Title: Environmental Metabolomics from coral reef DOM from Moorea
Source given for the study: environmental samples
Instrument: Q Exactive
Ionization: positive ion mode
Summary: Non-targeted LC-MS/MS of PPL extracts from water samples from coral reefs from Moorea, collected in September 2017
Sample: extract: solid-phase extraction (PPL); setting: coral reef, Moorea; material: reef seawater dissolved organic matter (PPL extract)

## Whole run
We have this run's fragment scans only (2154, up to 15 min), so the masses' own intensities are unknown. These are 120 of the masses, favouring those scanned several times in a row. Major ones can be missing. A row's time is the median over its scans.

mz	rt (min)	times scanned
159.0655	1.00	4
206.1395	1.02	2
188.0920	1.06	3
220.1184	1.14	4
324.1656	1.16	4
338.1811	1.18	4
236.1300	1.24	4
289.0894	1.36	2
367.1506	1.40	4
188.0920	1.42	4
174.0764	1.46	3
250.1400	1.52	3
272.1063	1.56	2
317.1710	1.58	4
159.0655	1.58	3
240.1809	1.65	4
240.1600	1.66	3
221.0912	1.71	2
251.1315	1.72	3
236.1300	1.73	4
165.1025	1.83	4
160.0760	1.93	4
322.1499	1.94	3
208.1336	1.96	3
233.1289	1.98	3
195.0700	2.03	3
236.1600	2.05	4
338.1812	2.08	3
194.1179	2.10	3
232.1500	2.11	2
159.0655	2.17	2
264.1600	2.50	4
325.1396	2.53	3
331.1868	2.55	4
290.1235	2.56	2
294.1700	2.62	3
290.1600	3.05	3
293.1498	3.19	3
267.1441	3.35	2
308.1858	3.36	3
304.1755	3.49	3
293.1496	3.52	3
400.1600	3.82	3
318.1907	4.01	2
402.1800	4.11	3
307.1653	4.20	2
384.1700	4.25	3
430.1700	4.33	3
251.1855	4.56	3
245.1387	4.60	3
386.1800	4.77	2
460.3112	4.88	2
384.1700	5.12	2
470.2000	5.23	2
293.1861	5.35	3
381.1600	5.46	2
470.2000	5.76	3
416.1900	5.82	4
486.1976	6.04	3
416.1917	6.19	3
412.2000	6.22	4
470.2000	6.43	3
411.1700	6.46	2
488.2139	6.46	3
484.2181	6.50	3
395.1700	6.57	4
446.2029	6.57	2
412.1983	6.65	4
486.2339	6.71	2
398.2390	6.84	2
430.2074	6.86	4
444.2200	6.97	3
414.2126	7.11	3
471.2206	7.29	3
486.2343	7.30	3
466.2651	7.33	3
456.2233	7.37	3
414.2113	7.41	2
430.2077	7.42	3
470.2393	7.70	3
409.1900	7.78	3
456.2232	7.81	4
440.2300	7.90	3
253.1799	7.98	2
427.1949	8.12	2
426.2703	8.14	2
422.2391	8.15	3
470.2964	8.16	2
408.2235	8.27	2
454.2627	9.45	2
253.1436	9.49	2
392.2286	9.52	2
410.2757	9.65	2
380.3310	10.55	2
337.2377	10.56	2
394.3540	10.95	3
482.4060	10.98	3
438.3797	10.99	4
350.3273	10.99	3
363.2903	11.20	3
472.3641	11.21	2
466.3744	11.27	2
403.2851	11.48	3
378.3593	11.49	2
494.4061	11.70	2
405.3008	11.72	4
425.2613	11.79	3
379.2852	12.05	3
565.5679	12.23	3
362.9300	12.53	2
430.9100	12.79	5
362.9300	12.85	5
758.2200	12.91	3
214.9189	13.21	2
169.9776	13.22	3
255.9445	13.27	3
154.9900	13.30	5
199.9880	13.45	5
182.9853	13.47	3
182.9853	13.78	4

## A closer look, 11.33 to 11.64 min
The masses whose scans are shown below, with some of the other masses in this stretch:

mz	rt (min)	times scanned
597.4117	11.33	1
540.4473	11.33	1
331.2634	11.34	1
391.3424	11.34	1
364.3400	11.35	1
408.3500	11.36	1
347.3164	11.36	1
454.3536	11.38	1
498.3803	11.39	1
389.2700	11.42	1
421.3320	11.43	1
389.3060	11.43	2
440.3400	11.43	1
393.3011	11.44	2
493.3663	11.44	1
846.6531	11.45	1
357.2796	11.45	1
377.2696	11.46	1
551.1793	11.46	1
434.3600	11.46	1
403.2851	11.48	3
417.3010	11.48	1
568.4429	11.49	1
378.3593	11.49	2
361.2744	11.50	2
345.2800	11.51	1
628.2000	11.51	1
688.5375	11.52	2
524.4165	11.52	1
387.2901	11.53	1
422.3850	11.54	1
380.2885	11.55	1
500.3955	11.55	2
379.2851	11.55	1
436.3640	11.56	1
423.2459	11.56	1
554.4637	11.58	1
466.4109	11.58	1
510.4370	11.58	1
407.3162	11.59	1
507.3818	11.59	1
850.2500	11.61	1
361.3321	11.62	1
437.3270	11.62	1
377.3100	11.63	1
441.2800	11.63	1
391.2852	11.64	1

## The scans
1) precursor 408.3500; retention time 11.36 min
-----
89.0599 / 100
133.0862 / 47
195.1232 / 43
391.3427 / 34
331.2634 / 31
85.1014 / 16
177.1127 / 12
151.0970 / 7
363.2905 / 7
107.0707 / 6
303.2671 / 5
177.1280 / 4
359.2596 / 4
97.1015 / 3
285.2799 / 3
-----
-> Low-mass fragments fit 151.0970 C6H15O4+, 133.0862 C6H13O3+, 107.0707 C4H11O3+, 89.0599 C4H9O2+, 85.1014 C6H13+. Formula: undetermined. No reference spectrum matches.

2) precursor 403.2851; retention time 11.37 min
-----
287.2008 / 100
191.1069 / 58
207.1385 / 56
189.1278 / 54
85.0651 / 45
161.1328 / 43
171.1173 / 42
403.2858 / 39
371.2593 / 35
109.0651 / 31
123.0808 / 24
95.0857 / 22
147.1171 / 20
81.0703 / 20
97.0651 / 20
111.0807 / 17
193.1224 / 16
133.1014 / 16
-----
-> Composition C25H39O4+; not identified further. (p = 0.93).
Assigned peaks: 81.0703: C6H9+; 85.0651: C5H9O+; 95.0857: C7H11+; 97.0651: C6H9O+; 109.0651: C7H9O+; 111.0807: C7H11O+; 123.0808: C8H11O+; 133.1014: C10H13+; 147.1171: C11H15+; 161.1328: C12H17+; 171.1173: C13H15+; 189.1278: C13H17O+; 191.1069: C12H15O2+; 193.1224: C12H17O2+; 207.1385: C13H19O2+ (C12H20O2 lost); 287.2008: C19H27O2+ (C6H12O2 lost); 371.2593: C24H35O3+ (CH4O lost); 403.2858: C25H39O4+ (precursor)

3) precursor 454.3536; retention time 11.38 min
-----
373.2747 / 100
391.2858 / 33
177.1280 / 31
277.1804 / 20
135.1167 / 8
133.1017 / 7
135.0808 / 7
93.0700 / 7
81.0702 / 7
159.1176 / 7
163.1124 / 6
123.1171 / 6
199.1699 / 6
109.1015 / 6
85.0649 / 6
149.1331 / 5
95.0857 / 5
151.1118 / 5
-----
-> Tentative composition C26H48NO5+. (p = 0.81).
Assigned peaks: 81.0702: C6H9+; 85.0649: C5H9O+; 93.0700: C7H9+; 95.0857: C7H11+; 109.1015: C8H13+; 123.1171: C9H15+; 133.1017: C10H13+; 135.0808: C9H11O+; 135.1167: C10H15+; 149.1331: C11H17+; 151.1118: C10H15O+; 159.1176: C12H15+; 163.1124: C11H15O+; 177.1280: C12H17O+; 199.1699: C12H23O2+; 373.2747: C24H37O3+; 391.2858: C24H39O4+

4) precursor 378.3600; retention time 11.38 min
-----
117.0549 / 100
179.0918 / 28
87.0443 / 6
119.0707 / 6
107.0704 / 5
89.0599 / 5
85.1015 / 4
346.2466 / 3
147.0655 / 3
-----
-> Low-mass fragments fit 119.0707 C5H11O3+, 117.0549 C5H9O3+, 107.0704 C4H11O3+, 87.0443 C4H7O2+. Formula: undetermined. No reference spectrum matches.

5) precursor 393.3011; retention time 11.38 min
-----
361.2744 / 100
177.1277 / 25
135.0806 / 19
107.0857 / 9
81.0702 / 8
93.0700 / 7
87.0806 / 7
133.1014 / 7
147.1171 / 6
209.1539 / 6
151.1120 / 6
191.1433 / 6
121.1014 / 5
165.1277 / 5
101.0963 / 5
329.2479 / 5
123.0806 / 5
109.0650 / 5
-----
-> Composition C24H41O4+; not identified further. (p = 0.99).
Assigned peaks: 81.0702: C6H9+; 87.0806: C5H11O+; 93.0700: C7H9+; 101.0963: C6H13O+; 107.0857: C8H11+; 109.0650: C7H9O+; 121.1014: C9H13+; 123.0806: C8H11O+; 133.1014: C10H13+; 135.0806: C9H11O+; 147.1171: C11H15+; 151.1120: C10H15O+; 165.1277: C11H17O+; 177.1277: C12H17O+; 191.1433: C13H19O+; 209.1539: C13H21O2+ (C11H20O2 lost); 329.2479: C22H33O2+; 361.2744: C23H37O3+ (CH4O lost)

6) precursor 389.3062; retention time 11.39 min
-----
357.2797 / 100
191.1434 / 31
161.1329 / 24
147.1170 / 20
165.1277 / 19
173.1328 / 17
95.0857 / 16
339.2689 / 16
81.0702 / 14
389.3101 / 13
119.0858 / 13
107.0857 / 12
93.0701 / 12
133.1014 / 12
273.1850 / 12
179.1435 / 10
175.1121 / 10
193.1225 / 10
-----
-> Composition C25H41O3+; not identified further. (p = 1.00).
Assigned peaks: 81.0702: C6H9+; 93.0701: C7H9+; 95.0857: C7H11+; 107.0857: C8H11+; 119.0858: C9H11+; 133.1014: C10H13+; 147.1170: C11H15+; 161.1329: C12H17+; 165.1277: C11H17O+; 173.1328: C13H17+; 175.1121: C12H15O+; 179.1435: C12H19O+; 191.1434: C13H19O+ (C12H22O2 lost); 193.1225: C12H17O2+ (C13H24O lost); 273.1850: C18H25O2+ (C7H16O lost); 339.2689: C24H35O+; 357.2797: C24H37O2+ (CH4O lost); 389.3101: C25H41O3+ (precursor)

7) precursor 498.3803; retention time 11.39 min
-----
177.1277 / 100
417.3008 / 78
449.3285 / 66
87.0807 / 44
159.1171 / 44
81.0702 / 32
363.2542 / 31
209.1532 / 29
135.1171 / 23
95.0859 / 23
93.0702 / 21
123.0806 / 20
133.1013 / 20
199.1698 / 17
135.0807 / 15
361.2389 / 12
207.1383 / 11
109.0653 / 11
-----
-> C28H52NO6+; most likely C28H48O6 as [M+NH4]+. No structure assigned. (p = 0.90).
Assigned peaks: 81.0702: C6H9+; 87.0807: C5H11O+; 93.0702: C7H9+; 95.0859: C7H11+; 109.0653: C7H9O+; 123.0806: C8H11O+; 133.1013: C10H13+; 135.0807: C9H11O+; 135.1171: C10H15+; 159.1171: C12H15+; 177.1277: C12H17O+; 199.1698: C12H23O2+; 207.1383: C13H19O2+; 209.1532: C13H21O2+; 417.3008: C26H41O4+

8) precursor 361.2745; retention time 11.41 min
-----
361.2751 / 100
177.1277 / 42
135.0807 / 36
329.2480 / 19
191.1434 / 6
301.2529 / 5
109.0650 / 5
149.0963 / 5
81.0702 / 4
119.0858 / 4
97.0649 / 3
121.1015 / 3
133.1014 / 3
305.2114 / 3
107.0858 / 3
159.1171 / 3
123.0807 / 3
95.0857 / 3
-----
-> Composition C23H37O3+; not identified further. (p = 1.00).
Assigned peaks: 81.0702: C6H9+; 95.0857: C7H11+; 97.0649: C6H9O+; 107.0858: C8H11+; 109.0650: C7H9O+; 119.0858: C9H11+; 121.1015: C9H13+; 123.0807: C8H11O+; 133.1014: C10H13+; 135.0807: C9H11O+; 149.0963: C10H13O+; 159.1171: C12H15+; 177.1277: C12H17O+ (C11H20O2 lost); 191.1434: C13H19O+ (C10H18O2 lost); 301.2529: C21H33O+ (C2H4O2 lost); 305.2114: C19H29O3+ (C4H8 lost); 329.2480: C22H33O2+ (CH4O lost); 361.2751: C23H37O3+ (precursor)

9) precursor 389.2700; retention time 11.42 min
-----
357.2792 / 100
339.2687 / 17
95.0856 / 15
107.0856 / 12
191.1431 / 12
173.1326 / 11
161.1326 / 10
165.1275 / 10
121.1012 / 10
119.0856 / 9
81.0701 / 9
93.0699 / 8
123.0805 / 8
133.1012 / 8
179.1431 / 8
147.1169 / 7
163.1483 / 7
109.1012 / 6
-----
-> Level 3: related to the [M+H-H2O]+ ion of ChenoDeoxyCholic acid, CC(CCC(=O)O)C1CCC2C3C(O)CC4CC(O)CCC4(C)C3CCC12C, with +O -H2 (+13.9793 Da). (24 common, 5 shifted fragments) That gives C24H37O4+. The link is tentative.
Assigned peaks: 81.0701: C6H9+; 93.0699: C7H9+; 95.0856: C7H11+; 107.0856: C8H11+; 109.1012: C8H13+; 119.0856: C9H11+; 121.1012: C9H13+; 123.0805: C8H11O+; 133.1012: C10H13+; 147.1169: C11H15+; 161.1326: C12H17+; 163.1483: C12H19+; 173.1326: C13H17+

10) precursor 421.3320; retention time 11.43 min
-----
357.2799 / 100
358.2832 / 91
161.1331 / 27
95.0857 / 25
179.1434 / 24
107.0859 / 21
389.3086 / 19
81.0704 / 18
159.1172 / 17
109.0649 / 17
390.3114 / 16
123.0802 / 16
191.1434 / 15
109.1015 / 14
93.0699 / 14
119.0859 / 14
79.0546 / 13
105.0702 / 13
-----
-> C26H45O4+; most likely C26H44O4 as [M+H]+. No structure assigned. (p = 0.80).
Assigned peaks: 79.0546: C6H7+; 81.0704: C6H9+; 93.0699: C7H9+; 95.0857: C7H11+; 105.0702: C8H9+; 107.0859: C8H11+; 109.0649: C7H9O+; 109.1015: C8H13+; 119.0859: C9H11+; 123.0802: C8H11O+; 159.1172: C12H15+; 161.1331: C12H17+; 179.1434: C12H19O+; 191.1434: C13H19O+; 357.2799: C24H37O2+

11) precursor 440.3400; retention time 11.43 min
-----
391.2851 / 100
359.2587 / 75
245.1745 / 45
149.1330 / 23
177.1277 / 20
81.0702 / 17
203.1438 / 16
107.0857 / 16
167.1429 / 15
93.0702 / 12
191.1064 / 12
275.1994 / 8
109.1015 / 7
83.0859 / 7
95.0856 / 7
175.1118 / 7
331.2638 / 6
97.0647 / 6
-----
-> Low-mass fragments fit 167.1429 C11H19O+, 149.1330 C11H17+, 109.1015 C8H13+, 107.0857 C8H11+, 97.0647 C6H9O+, 95.0856 C7H11+, 93.0702 C7H9+, 83.0859 C6H11+, 81.0702 C6H9+. Formula: undetermined. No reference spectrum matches.

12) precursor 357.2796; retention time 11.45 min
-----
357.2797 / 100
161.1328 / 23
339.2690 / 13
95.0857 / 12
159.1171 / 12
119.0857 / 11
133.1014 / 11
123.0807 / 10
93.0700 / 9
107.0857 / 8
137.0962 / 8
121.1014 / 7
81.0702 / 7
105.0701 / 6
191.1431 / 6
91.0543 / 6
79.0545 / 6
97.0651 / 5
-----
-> Composition C24H37O2+; not identified further. (p = 1.00).
Assigned peaks: 79.0545: C6H7+; 81.0702: C6H9+; 91.0543: C7H7+; 93.0700: C7H9+; 95.0857: C7H11+; 97.0651: C6H9O+; 105.0701: C8H9+; 107.0857: C8H11+; 119.0857: C9H11+; 121.1014: C9H13+; 123.0807: C8H11O+; 133.1014: C10H13+; 137.0962: C9H13O+; 159.1171: C12H15+ (C12H22O2 lost); 161.1328: C12H17+ (C12H20O2 lost); 191.1431: C13H19O+ (C11H18O lost); 339.2690: C24H35O+ (H2O lost); 357.2797: C24H37O2+ (precursor)

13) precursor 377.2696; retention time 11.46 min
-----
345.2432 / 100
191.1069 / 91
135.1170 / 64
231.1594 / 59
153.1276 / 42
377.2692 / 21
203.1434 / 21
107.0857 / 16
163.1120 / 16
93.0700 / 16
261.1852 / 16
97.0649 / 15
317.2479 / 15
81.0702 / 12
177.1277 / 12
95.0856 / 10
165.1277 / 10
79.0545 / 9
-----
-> Composition C23H37O4+; not identified further. (p = 0.98).
Assigned peaks: 79.0545: C6H7+; 81.0702: C6H9+; 93.0700: C7H9+; 95.0856: C7H11+; 97.0649: C6H9O+; 107.0857: C8H11+; 135.1170: C10H15+; 153.1276: C10H17O+; 163.1120: C11H15O+; 165.1277: C11H17O+; 177.1277: C12H17O+; 191.1069: C12H15O2+ (C11H22O2 lost); 203.1434: C14H19O+ (C9H18O3 lost); 231.1594: C12H23O4+ (C11H14 lost); 261.1852: C17H25O2+ (C6H12O2 lost); 317.2479: C21H33O2+ (C2H4O2 lost); 345.2432: C22H33O3+ (CH4O lost); 377.2692: C23H37O4+ (precursor)

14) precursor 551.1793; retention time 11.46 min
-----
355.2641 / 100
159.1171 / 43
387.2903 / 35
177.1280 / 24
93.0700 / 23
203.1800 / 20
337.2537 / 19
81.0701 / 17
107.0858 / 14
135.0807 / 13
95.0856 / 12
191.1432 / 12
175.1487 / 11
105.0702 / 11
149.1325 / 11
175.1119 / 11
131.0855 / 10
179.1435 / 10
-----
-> Low-mass fragments fit 159.1171 C12H15+, 149.1325 C11H17+, 135.0807 C9H11O+, 131.0855 C10H11+, 107.0858 C8H11+, 105.0702 C8H9+, 95.0856 C7H11+, 93.0700 C7H9+, 81.0701 C6H9+. Formula: undetermined. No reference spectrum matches.

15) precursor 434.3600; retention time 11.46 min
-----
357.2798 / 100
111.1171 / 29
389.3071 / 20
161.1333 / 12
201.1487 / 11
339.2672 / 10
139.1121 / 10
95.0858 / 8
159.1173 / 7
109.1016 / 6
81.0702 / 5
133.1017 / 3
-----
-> Low-mass fragments fit 159.1173 C12H15+, 139.1121 C9H15O+, 111.1171 C8H15+, 109.1016 C8H13+, 95.0858 C7H11+, 81.0702 C6H9+. Formula: undetermined. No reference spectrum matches.

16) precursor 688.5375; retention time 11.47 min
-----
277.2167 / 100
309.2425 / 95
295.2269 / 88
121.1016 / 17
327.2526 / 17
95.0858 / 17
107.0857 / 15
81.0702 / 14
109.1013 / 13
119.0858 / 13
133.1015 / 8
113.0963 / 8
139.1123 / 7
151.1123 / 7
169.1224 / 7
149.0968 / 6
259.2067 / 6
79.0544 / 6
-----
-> Formula candidates: C38H74NO9+ 0.81. If right, neutral C38H73NO9, [M+H]+. Under C38H74NO9+: fragment formulas: 327.2526 C19H35O4+, 309.2425 C19H33O3+, 295.2269 C18H31O3+, 277.2167 C18H29O2+, 259.2067 C18H27O+, 169.1224 C10H17O2+, 151.1123 C10H15O+, 149.0968 C10H13O+, 139.1123 C9H15O+, 133.1015 C10H13+, 121.1016 C9H13+, 119.0858 C9H11+, 113.0963 C7H13O+, 109.1013 C8H13+, 107.0857 C8H11+, 95.0858 C7H11+, 81.0702 C6H9+, 79.0544 C6H7+. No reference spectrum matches.

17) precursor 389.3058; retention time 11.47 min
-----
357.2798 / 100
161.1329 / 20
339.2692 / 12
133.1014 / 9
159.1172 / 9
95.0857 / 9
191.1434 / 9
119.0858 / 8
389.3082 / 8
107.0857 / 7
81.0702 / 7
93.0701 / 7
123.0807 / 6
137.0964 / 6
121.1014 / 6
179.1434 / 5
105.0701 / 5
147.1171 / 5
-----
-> Composition C25H41O3+; not identified further. (p = 1.00).
Assigned peaks: 81.0702: C6H9+; 93.0701: C7H9+; 95.0857: C7H11+; 105.0701: C8H9+; 107.0857: C8H11+; 119.0858: C9H11+; 121.1014: C9H13+; 123.0807: C8H11O+; 133.1014: C10H13+; 137.0964: C9H13O+; 147.1171: C11H15+; 159.1172: C12H15+; 161.1329: C12H17+; 179.1434: C12H19O+; 191.1434: C13H19O+ (C12H22O2 lost); 339.2692: C24H35O+; 357.2798: C24H37O2+ (CH4O lost); 389.3082: C25H41O3+ (precursor)

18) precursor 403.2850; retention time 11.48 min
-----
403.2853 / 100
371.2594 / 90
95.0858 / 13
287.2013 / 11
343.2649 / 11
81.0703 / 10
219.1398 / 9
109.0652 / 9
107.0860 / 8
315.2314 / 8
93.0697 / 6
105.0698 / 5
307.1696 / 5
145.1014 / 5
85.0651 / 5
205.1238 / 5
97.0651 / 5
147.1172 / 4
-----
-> Composition C25H39O4+; not identified further. (p = 1.00).
Assigned peaks: 81.0703: C6H9+; 85.0651: C5H9O+; 93.0697: C7H9+; 95.0858: C7H11+; 97.0651: C6H9O+; 105.0698: C8H9+; 107.0860: C8H11+; 109.0652: C7H9O+; 145.1014: C11H13+; 147.1172: C11H15+; 287.2013: C19H27O2+ (C6H12O2 lost); 315.2314: C21H31O2+ (C4H8O2 lost); 371.2594: C24H35O3+ (CH4O lost); 403.2853: C25H39O4+ (precursor)

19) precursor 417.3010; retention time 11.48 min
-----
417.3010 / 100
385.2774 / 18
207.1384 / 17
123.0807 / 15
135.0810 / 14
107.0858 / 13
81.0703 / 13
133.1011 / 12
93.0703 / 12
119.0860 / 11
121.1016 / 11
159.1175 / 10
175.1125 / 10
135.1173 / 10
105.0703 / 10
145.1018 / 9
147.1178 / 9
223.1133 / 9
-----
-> Composition C26H41O4+; not identified further. (p = 1.00).
Assigned peaks: 81.0703: C6H9+; 93.0703: C7H9+; 105.0703: C8H9+; 107.0858: C8H11+; 119.0860: C9H11+; 121.1016: C9H13+; 123.0807: C8H11O+; 133.1011: C10H13+; 135.0810: C9H11O+; 135.1173: C10H15+; 145.1018: C11H13+; 147.1178: C11H15+; 159.1175: C12H15+; 175.1125: C12H15O+; 207.1384: C13H19O2+; 417.3010: C26H41O4+ (precursor)

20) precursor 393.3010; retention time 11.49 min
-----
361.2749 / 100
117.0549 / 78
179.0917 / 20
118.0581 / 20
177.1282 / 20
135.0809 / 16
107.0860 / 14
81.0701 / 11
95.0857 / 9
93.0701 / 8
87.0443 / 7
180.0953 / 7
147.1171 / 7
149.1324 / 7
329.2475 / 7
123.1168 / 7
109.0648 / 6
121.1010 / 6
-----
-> Tentative composition C24H41O4+. (p = 0.51).
Assigned peaks: 81.0701: C6H9+; 87.0443: C4H7O2+; 93.0701: C7H9+; 95.0857: C7H11+; 107.0860: C8H11+; 109.0648: C7H9O+; 117.0549: C5H9O3+; 121.1010: C9H13+; 123.1168: C9H15+; 135.0809: C9H11O+; 147.1171: C11H15+; 149.1324: C11H17+; 177.1282: C12H17O+; 329.2475: C22H33O2+; 361.2749: C23H37O3+ (CH4O lost)

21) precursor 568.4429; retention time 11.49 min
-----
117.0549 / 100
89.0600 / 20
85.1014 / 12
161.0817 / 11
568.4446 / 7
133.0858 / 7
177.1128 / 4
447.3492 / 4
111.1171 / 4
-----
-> C29H62NO9+; most likely C29H58O9 as [M+NH4]+. No structure assigned. (p = 0.98).
Assigned peaks: 85.1014: C6H13+; 89.0600: C4H9O2+; 117.0549: C5H9O3+; 133.0858: C6H13O3+; 161.0817: C7H13O4+; 177.1128: C8H17O4+; 568.4446: C29H62NO9+ (precursor)
Possible structures for C29H58O9 [M+NH4]+ (probability): 21% CCCCCCCCCCCCCCOCCOCCOCCOCCOCCOCCOCC(=O)OC (in silico); 79% not listed

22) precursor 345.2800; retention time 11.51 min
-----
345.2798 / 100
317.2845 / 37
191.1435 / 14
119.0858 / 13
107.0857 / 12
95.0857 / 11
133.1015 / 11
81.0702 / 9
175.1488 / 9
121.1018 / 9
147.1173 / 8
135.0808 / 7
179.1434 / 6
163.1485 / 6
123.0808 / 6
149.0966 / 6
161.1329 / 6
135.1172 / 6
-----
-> Tentative composition C23H37O2+. (p = 0.64).
Assigned peaks: 81.0702: C6H9+; 95.0857: C7H11+; 107.0857: C8H11+; 119.0858: C9H11+; 121.1018: C9H13+; 123.0808: C8H11O+; 133.1015: C10H13+; 135.0808: C9H11O+; 135.1172: C10H15+; 147.1173: C11H15+ (C12H22O2 lost); 149.0966: C10H13O+ (C13H24O lost); 161.1329: C12H17+ (C11H20O2 lost); 163.1485: C12H19+ (C11H18O2 lost); 175.1488: C13H19+ (C10H18O2 lost); 179.1434: C12H19O+ (C11H18O lost); 191.1435: C13H19O+ (C10H18O lost); 317.2845: C22H37O+ (CO lost); 345.2798: C23H37O2+ (precursor)

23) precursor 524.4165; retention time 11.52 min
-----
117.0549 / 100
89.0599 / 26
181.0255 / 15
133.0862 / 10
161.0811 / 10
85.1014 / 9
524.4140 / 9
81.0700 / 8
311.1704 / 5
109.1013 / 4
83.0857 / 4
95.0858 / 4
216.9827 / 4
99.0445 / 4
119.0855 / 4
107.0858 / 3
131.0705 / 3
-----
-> C27H58NO8+; most likely C27H54O8 as [M+NH4]+. No structure assigned. (p = 0.95).
Assigned peaks: 81.0700: C6H9+; 85.1014: C6H13+; 117.0549: C5H9O3+; 161.0811: C7H13O4+; 311.1704: C13H27O8+; 524.4140: C27H58NO8+ (precursor)
Possible structures for C27H54O8 [M+NH4]+ (probability): 21% CCCCCCCCCCCCCCOCCOCCOCCOCCOCCOCC(=O)OC (in silico); 79% not listed

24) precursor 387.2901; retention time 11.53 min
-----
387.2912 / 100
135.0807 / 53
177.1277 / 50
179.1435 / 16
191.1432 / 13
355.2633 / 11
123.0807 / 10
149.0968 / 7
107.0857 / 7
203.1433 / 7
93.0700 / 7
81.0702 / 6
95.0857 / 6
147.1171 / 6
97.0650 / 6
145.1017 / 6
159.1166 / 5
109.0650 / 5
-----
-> C25H39O3+; most likely C25H38O3 as [M+H]+. No structure assigned. (p = 0.85).
Assigned peaks: 81.0702: C6H9+; 93.0700: C7H9+; 95.0857: C7H11+; 97.0650: C6H9O+; 107.0857: C8H11+; 109.0650: C7H9O+; 123.0807: C8H11O+; 135.0807: C9H11O+; 145.1017: C11H13+; 147.1171: C11H15+; 149.0968: C10H13O+; 159.1166: C12H15+; 177.1277: C12H17O+; 179.1435: C12H19O+; 191.1432: C13H19O+ (C12H20O2 lost); 203.1433: C14H19O+ (C11H20O2 lost); 355.2633: C24H35O2+ (CH4O lost); 387.2912: C25H39O3+ (precursor)

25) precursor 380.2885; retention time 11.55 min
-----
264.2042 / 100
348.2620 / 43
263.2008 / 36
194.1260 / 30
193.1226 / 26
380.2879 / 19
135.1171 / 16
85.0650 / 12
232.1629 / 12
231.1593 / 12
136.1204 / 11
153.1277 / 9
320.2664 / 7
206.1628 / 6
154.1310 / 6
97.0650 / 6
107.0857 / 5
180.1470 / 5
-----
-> Composition C23H39O4+; not identified further. What was isolated is the M+1 isotope of that ion.

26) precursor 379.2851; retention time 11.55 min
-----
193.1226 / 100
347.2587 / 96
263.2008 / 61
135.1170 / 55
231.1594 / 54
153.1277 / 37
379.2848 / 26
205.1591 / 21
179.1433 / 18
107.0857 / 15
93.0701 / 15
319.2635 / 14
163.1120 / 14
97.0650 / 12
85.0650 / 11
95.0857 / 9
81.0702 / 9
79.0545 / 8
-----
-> Composition C23H39O4+; not identified further. (p = 0.96).
Assigned peaks: 79.0545: C6H7+; 81.0702: C6H9+; 85.0650: C5H9O+; 93.0701: C7H9+; 95.0857: C7H11+; 97.0650: C6H9O+; 107.0857: C8H11+; 135.1170: C10H15+; 153.1277: C10H17O+; 163.1120: C11H15O+; 179.1433: C12H19O+; 193.1226: C12H17O2+ (C11H22O2 lost); 205.1591: C14H21O+ (C9H18O3 lost); 231.1594: C12H23O4+ (C11H16 lost); 263.2008: C17H27O2+ (C6H12O2 lost); 319.2635: C21H35O2+ (C2H4O2 lost); 347.2587: C22H35O3+ (CH4O lost); 379.2848: C23H39O4+ (precursor)

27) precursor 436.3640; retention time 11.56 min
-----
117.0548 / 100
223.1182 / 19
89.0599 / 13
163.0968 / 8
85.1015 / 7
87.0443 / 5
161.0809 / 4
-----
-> C23H50NO6+; most likely C23H46O6 as [M+NH4]+. No structure assigned. (p = 0.99).
Assigned peaks: 85.1015: C6H13+; 87.0443: C4H7O2+; 117.0548: C5H9O3+; 161.0809: C7H13O4+; 163.0968: C7H15O4+; 223.1182: C9H19O6+
Possible structures for C23H46O6 [M+NH4]+ (probability): 20% CCCCCCCCCCCCCCOCCOCCOCCOCC(=O)OC (in silico); 80% not listed

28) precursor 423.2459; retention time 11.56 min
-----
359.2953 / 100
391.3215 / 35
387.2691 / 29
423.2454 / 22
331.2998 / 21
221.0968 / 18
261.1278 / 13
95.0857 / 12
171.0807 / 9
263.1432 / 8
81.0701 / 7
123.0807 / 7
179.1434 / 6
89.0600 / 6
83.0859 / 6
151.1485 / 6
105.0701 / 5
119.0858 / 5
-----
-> Precursor loses HCl to 387.2691. Low-mass fragments fit 151.1485 C11H19+, 123.0807 C8H11O+, 105.0701 C8H9+, 95.0857 C7H11+, 89.0600 C4H9O2+, 83.0859 C6H11+, 81.0701 C6H9+. Formula: undetermined. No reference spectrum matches.

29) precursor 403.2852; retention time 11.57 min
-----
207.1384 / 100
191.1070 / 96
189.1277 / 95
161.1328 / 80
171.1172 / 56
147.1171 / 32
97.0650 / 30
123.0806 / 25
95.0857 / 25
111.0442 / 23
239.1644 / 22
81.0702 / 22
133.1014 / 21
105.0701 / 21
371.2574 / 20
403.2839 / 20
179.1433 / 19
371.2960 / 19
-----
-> Composition C25H39O4+; not identified further. (p = 0.93).
Assigned peaks: 81.0702: C6H9+; 95.0857: C7H11+; 97.0650: C6H9O+; 105.0701: C8H9+; 111.0442: C6H7O2+; 123.0806: C8H11O+; 133.1014: C10H13+; 147.1171: C11H15+; 161.1328: C12H17+; 171.1172: C13H15+; 179.1433: C12H19O+; 189.1277: C13H17O+; 191.1070: C12H15O2+; 207.1384: C13H19O2+ (C12H20O2 lost); 239.1644: C14H23O3+ (C11H16O lost); 403.2839: C25H39O4+ (precursor)

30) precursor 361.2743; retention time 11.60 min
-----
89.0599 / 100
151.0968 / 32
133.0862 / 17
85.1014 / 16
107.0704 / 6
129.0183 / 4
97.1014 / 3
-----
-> Tentative composition C23H37O3+. (p = 0.75).
Assigned peaks: 85.1014: C6H13+; 107.0704: C4H11O3+

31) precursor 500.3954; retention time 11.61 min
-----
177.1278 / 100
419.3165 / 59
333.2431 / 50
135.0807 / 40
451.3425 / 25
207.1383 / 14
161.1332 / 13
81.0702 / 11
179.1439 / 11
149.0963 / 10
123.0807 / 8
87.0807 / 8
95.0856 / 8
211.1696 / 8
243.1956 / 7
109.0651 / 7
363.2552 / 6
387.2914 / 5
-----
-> C28H54NO6+; most likely C28H50O6 as [M+NH4]+. No structure assigned. (p = 0.90).
Assigned peaks: 81.0702: C6H9+; 87.0807: C5H11O+; 95.0856: C7H11+; 109.0651: C7H9O+; 123.0807: C8H11O+; 135.0807: C9H11O+; 149.0963: C10H13O+; 161.1332: C12H17+; 177.1278: C12H17O+; 179.1439: C12H19O+; 207.1383: C13H19O2+; 211.1696: C13H23O2+; 243.1956: C14H27O3+; 419.3165: C26H43O4+; 451.3425: C27H47O5+

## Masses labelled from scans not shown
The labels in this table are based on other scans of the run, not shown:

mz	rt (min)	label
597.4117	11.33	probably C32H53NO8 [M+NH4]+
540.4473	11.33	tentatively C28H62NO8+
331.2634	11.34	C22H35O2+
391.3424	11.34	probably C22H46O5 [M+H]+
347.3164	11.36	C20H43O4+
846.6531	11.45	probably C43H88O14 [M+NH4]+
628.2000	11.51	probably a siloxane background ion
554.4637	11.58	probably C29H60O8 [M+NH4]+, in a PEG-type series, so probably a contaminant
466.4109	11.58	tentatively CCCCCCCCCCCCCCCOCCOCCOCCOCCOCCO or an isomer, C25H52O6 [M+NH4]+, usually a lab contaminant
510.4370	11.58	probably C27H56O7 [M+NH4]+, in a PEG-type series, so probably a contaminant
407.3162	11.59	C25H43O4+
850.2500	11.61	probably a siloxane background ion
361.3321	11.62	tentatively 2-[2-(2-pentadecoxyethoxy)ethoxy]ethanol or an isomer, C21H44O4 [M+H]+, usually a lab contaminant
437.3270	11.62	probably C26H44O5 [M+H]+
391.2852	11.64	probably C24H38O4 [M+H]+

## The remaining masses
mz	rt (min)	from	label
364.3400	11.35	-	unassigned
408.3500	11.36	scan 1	unassigned
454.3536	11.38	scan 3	tentatively C26H48NO5+
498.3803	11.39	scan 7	probably C28H48O6 [M+NH4]+
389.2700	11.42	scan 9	C24H37O4+
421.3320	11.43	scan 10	probably C26H44O4 [M+H]+
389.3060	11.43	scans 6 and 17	C25H41O3+
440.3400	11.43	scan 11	unassigned
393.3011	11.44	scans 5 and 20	C24H41O4+
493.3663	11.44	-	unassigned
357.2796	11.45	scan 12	C24H37O2+
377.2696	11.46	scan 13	C23H37O4+
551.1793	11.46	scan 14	unassigned
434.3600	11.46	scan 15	unassigned
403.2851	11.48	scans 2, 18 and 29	C25H39O4+
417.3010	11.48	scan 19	C26H41O4+
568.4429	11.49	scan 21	probably C29H58O9 [M+NH4]+
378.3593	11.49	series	probably a PEG-type polymer or detergent, in a series with steps of C2H4O
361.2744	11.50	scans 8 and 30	C23H37O3+
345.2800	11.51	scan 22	tentatively C23H37O2+
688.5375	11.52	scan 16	unassigned
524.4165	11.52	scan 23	probably C27H54O8 [M+NH4]+
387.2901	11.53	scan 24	probably C25H38O3 [M+H]+
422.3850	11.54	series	probably a PEG-type polymer or detergent, in a series with steps of C2H4O
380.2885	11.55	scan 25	perhaps an isotope peak of C23H39O4+
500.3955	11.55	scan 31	probably C28H50O6 [M+NH4]+
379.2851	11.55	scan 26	C23H39O4+
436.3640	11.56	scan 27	probably C23H46O6 [M+NH4]+
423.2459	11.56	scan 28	unassigned
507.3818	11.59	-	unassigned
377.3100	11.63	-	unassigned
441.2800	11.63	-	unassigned